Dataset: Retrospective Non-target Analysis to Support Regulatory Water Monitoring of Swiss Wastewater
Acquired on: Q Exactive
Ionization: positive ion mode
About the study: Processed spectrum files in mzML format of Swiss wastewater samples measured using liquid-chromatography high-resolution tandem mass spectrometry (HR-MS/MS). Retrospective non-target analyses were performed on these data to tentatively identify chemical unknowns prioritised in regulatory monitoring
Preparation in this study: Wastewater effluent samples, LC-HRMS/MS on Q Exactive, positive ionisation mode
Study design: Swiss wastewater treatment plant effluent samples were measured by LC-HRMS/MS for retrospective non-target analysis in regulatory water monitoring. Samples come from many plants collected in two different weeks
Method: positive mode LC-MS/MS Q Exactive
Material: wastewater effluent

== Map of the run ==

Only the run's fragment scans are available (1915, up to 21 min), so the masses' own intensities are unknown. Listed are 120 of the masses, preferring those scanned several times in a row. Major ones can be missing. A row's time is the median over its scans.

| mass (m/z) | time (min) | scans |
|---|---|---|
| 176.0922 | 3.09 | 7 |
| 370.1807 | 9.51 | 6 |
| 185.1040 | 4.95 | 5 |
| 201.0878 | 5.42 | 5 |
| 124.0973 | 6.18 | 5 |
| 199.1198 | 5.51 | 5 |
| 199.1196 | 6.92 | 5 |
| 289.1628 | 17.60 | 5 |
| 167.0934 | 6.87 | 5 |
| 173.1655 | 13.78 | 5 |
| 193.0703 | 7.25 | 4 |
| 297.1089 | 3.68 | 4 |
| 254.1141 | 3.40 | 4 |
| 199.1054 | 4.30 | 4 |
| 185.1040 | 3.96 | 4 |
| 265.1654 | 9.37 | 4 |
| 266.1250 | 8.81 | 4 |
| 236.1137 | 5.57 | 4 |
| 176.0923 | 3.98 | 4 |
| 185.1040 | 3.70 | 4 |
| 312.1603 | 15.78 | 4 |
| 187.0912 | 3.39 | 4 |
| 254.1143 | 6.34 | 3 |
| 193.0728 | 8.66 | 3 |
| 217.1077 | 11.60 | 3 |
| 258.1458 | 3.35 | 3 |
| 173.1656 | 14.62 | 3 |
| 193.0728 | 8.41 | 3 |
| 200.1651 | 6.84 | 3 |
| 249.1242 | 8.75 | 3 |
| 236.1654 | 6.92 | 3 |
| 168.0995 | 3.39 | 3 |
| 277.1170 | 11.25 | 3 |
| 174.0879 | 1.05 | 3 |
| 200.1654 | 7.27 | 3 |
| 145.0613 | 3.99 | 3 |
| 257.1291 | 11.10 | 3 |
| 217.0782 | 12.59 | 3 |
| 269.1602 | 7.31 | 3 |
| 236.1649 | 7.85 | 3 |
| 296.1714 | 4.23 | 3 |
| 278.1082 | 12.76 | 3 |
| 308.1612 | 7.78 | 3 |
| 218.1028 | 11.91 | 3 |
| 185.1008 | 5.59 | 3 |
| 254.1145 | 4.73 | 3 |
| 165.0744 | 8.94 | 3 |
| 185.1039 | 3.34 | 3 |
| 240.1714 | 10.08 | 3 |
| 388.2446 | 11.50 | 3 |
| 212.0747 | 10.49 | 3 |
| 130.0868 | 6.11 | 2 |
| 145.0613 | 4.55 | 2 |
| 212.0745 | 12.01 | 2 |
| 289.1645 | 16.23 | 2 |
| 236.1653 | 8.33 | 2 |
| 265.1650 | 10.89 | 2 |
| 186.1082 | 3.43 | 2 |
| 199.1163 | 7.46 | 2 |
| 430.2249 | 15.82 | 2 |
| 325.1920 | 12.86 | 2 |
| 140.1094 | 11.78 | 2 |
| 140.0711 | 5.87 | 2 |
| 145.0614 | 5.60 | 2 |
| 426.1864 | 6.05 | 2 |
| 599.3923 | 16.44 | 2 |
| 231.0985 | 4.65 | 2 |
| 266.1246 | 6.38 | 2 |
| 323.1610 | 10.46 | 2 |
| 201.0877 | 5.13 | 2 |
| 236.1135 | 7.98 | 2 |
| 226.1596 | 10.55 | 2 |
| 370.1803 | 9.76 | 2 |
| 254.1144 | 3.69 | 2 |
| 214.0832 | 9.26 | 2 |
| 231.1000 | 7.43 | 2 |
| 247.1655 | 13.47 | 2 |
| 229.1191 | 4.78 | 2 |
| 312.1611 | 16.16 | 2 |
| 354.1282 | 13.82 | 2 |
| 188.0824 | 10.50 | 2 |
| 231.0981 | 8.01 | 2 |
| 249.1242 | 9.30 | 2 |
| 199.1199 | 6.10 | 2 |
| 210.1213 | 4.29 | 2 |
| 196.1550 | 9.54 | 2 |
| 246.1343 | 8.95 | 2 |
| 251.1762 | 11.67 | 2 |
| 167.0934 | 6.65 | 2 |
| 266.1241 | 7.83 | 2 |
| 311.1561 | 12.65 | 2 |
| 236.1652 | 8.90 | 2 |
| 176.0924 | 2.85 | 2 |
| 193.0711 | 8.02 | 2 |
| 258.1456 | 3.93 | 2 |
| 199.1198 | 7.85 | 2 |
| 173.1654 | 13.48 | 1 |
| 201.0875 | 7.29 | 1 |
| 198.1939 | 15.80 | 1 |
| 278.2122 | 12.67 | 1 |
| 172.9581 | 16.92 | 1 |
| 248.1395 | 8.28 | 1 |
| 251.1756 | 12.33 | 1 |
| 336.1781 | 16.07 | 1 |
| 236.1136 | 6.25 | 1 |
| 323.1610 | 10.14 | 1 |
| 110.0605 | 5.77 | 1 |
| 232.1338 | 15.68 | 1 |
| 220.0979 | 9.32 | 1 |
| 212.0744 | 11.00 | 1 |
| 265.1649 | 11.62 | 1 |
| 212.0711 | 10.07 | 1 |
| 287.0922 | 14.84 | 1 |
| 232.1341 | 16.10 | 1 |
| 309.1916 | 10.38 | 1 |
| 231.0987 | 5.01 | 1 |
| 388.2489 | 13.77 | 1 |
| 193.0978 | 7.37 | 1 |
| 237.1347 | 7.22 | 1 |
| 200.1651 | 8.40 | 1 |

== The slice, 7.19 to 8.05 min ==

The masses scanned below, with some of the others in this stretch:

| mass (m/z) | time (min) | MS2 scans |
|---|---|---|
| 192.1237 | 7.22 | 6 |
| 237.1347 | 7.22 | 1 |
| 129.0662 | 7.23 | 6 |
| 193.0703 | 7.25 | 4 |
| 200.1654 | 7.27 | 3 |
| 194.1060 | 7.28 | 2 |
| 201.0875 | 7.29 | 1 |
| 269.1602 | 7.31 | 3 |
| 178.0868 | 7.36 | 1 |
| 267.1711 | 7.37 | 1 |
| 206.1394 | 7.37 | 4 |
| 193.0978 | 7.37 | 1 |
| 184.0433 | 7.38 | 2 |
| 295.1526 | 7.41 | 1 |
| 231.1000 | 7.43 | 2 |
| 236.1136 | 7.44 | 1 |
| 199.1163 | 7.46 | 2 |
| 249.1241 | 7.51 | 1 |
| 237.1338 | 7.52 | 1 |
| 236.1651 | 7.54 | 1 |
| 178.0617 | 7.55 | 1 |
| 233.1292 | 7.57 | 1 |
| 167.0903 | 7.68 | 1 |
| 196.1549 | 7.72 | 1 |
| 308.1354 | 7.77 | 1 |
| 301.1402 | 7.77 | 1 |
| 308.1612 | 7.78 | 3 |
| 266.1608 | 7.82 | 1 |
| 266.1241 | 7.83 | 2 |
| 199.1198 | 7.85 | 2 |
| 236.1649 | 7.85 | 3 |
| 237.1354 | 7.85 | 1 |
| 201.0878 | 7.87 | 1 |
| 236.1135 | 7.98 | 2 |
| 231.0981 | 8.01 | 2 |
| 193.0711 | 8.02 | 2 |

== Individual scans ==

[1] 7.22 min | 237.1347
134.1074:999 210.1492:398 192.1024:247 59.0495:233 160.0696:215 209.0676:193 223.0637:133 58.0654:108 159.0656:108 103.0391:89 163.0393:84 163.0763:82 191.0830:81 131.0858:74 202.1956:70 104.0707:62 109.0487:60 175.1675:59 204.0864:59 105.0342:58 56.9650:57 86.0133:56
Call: Ion formula C10H21O6+; adduct and structure open. This scan alone may not settle the call. Much of the strong signal is not assigned to this ion.

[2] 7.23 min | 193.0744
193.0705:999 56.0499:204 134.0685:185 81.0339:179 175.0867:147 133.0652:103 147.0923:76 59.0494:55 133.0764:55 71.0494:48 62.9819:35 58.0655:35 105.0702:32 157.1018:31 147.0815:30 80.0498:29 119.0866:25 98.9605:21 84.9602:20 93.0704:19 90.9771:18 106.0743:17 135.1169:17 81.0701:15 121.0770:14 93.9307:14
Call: By mass alone: 81.0701 C6H9+, 71.0494 C4H7O+, 59.0494 C3H7O+, 58.0655 C3H8N+, 56.0499 C3H6N+. No formula scored well. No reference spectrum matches.

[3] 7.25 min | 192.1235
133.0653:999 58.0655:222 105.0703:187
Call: Tentative composition C8H18NO4+. The call may need more than this one scan.

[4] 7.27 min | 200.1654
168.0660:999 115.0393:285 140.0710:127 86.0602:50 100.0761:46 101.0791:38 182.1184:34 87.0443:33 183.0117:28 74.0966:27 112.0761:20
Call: Tentative composition C11H22NO2+. This scan alone may not settle the call. Much of the strong signal is not assigned to this ion.

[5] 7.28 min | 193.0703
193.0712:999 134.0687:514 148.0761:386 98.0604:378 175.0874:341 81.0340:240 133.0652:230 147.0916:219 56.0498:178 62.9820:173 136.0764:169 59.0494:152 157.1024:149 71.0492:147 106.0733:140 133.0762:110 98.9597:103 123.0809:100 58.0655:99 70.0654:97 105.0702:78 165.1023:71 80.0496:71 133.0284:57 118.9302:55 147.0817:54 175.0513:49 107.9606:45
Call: By mass alone: 98.0604 C5H8NO+, 81.0340 C5H5O+, 71.0492 C4H7O+, 59.0494 C3H7O+, 56.0498 C3H6N+. No formula scored well. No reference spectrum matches.

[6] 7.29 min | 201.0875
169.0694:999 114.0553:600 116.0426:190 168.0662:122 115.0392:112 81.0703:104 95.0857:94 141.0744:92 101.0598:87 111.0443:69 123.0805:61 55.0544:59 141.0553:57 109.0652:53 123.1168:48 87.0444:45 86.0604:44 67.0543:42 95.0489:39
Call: Ion formula C8H13N2O4+; adduct and structure open. This scan alone may not settle the call.

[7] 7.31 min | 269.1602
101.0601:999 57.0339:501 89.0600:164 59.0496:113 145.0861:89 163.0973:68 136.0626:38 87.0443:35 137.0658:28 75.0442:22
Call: Ion C11H25O7+, likely [M+H]+ of C11H24O7; structure open. Confidence 1.00.
Chance of each structure for C11H24O7 [M+H]+:
  1,3-bis[2-(2-hydroxyethoxy)ethoxy]propan-2-ol, OCCOCCOCC(O)COCCOCCO: 21%
  2-[2-[2,3-bis(2-hydroxyethoxy)propoxy]ethoxy]ethanol, OCCOCCOCC(COCCO)OCCO: 9%
  2-[2-[1,3-bis(2-hydroxyethoxy)propan-2-yloxy]ethoxy]ethanol, OCCOCCOC(COCCO)COCCO: 7%
  OCCOCCOCC(CO)OCCOCCO (in silico): 3%
  something else: 60%

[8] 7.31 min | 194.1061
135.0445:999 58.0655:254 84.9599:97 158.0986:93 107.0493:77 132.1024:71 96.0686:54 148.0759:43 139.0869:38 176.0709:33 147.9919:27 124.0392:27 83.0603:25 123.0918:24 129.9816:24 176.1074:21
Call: By mass alone: 58.0655 C3H8N+. No formula scored well. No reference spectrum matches.

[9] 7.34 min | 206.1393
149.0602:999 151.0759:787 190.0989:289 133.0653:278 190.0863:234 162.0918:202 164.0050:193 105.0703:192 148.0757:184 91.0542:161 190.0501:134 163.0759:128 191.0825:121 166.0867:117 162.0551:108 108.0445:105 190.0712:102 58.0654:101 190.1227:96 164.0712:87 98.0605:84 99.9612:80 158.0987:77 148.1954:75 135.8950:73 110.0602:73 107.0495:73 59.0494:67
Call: By mass alone: 59.0494 C3H7O+, 58.0654 C3H8N+. No formula scored well. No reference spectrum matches.

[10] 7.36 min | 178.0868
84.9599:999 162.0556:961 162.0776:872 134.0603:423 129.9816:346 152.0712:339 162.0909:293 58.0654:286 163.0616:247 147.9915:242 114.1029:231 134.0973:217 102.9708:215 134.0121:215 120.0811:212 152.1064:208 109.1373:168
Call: Neutral losses: CO2 to 134.0973. Tentative composition C10H12NO2+. The call may need more than this one scan. Much of the strong signal is not assigned to this ion.

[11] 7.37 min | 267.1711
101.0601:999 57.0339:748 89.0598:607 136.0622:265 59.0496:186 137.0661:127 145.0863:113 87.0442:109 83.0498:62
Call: By mass alone: 145.0863 C7H13O3+, 101.0601 C5H9O2+, 89.0598 C4H9O2+, 59.0496 C3H7O+, 57.0339 C3H5O+. Commonly read as 89.0598 (polyethylene glycol unit), though other structures fit. No formula scored well. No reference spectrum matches.

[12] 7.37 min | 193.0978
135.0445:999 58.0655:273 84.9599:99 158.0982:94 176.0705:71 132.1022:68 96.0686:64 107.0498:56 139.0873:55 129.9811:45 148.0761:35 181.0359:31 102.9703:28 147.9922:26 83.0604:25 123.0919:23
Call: Peaks explained: 176.0705 C10H10NO2+, 135.0445 C8H7O2+, 58.0655 C3H8N+. Ion formula C10H13N2O2+; adduct and structure open. Confidence 0.95.

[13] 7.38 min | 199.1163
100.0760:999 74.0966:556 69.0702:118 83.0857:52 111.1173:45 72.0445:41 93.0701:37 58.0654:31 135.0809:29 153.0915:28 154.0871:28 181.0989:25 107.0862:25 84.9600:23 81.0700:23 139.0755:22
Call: Ion formula C10H16NO3+; adduct and structure open. The selected precursor is its M+1 isotope peak. Confidence 0.96.

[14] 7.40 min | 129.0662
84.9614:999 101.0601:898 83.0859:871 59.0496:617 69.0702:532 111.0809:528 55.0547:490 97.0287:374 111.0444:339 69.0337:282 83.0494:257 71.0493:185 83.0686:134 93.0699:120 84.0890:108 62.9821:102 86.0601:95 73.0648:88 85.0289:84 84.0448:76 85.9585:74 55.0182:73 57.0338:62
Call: Assigned product ions: 71.0493 C4H7O+, 69.0337 C4H5O+, 59.0496 C3H7O+, 55.0547 C4H7+. Ion formula C5H9N2O2+; adduct and structure open.

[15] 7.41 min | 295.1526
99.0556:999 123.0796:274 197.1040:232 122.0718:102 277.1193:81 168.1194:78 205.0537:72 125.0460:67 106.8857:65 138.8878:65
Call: By mass alone: 122.0718 C6H8N3+, 99.0556 C4H7N2O+. No formula scored well. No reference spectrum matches.

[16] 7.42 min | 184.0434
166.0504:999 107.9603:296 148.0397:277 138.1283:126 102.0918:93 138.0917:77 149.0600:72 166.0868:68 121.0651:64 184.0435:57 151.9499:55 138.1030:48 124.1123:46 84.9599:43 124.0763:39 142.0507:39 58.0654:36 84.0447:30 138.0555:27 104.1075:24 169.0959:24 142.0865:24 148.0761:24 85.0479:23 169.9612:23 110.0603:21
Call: By mass alone: 121.0651 C8H9O+. No formula scored well. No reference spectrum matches.

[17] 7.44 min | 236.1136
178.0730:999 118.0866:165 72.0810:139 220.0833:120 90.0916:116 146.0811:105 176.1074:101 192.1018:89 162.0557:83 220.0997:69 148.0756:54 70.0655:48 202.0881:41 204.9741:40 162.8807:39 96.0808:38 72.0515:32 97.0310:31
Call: By mass alone: 118.0866 C5H12NO2+, 90.0916 C4H12NO+, 72.0810 C4H10N+. No formula scored well. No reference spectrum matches.

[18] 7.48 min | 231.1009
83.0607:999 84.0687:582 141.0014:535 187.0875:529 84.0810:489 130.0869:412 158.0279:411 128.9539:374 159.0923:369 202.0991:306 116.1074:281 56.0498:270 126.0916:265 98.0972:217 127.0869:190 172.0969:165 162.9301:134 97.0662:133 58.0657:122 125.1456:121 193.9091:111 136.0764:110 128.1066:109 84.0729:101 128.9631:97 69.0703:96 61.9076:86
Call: By mass alone: 159.0923 C10H11N2+, 116.1074 C6H14NO+, 84.0810 C5H10N+, 83.0607 C4H7N2+, 56.0498 C3H6N+. Commonly read as 159.0923 (tryptophan immonium), 84.0810 (lysine or pipecolate immonium), though other structures fit. No formula scored well. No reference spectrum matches.

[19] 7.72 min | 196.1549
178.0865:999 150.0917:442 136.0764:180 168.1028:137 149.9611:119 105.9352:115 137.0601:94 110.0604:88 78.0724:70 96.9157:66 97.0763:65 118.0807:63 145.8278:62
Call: By mass alone: 97.0763 C5H9N2+. No formula scored well. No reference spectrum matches.

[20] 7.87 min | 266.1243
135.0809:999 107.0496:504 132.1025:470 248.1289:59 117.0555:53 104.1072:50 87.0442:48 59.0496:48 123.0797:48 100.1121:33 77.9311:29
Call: The ion is best explained as C10H20NO7+.

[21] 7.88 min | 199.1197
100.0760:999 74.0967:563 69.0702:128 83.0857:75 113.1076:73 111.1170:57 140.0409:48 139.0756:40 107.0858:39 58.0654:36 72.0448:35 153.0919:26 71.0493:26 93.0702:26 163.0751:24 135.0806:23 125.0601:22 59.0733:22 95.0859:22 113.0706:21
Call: Assigned product ions: 100.0760 C5H10NO+, 74.0967 C4H12N+, 69.0702 C5H9+. Ion C8H15N4O2+, likely [M+H]+ of C8H14N4O2; structure open. Confidence 0.91.

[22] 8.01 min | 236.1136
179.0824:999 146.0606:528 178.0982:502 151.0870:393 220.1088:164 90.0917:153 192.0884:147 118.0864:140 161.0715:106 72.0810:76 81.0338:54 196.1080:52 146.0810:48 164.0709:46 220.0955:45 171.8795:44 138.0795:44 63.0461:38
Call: By mass alone: 151.0870 C8H11N2O+, 118.0864 C5H12NO2+, 90.0917 C4H12NO+, 72.0810 C4H10N+. No formula scored well. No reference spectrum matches.

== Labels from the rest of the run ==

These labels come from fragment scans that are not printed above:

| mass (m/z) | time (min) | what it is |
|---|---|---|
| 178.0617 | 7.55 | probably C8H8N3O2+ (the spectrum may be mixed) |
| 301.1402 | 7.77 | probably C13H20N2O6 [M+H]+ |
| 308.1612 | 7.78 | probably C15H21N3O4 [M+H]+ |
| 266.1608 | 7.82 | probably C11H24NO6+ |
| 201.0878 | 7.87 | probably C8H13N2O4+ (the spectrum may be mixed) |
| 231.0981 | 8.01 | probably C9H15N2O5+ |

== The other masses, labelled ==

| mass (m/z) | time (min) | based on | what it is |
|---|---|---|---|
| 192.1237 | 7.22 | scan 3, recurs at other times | tentatively C8H18NO4+ (perhaps background, or a peak's tail) |
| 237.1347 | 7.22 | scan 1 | probably C10H21O6+ (the spectrum may be mixed) |
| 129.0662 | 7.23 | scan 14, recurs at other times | probably C5H9N2O2+ (perhaps background, or a peak's tail) |
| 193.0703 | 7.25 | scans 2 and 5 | unassigned |
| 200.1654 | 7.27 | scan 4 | tentatively C11H22NO2+ (the spectrum may be mixed) |
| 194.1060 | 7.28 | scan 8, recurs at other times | unassigned (perhaps background, or a peak's tail) |
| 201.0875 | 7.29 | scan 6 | probably C8H13N2O4+ |
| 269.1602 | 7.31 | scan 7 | probably C11H24O7 [M+H]+ |
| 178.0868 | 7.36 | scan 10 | tentatively C10H12NO2+ (the spectrum may be mixed) |
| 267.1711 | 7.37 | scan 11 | unassigned |
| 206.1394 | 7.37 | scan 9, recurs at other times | unassigned (perhaps background, or a peak's tail) |
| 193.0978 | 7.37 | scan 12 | C10H13N2O2+ |
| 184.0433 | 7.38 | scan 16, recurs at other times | unassigned (perhaps background, or a peak's tail) |
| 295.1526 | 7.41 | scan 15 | unassigned |
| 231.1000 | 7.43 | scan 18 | unassigned |
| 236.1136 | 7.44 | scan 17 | unassigned |
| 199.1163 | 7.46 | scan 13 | perhaps an isotope peak of C10H16NO3+ |
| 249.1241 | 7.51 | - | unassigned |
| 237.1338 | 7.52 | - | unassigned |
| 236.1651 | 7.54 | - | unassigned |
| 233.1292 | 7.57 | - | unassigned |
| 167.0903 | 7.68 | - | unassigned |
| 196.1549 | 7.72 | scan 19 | unassigned |
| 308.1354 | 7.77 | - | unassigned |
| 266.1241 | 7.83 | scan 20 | C10H20NO7+ |
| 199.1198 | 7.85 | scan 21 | probably C8H14N4O2 [M+H]+ |
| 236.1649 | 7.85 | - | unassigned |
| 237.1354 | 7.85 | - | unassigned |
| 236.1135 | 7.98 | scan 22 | unassigned |
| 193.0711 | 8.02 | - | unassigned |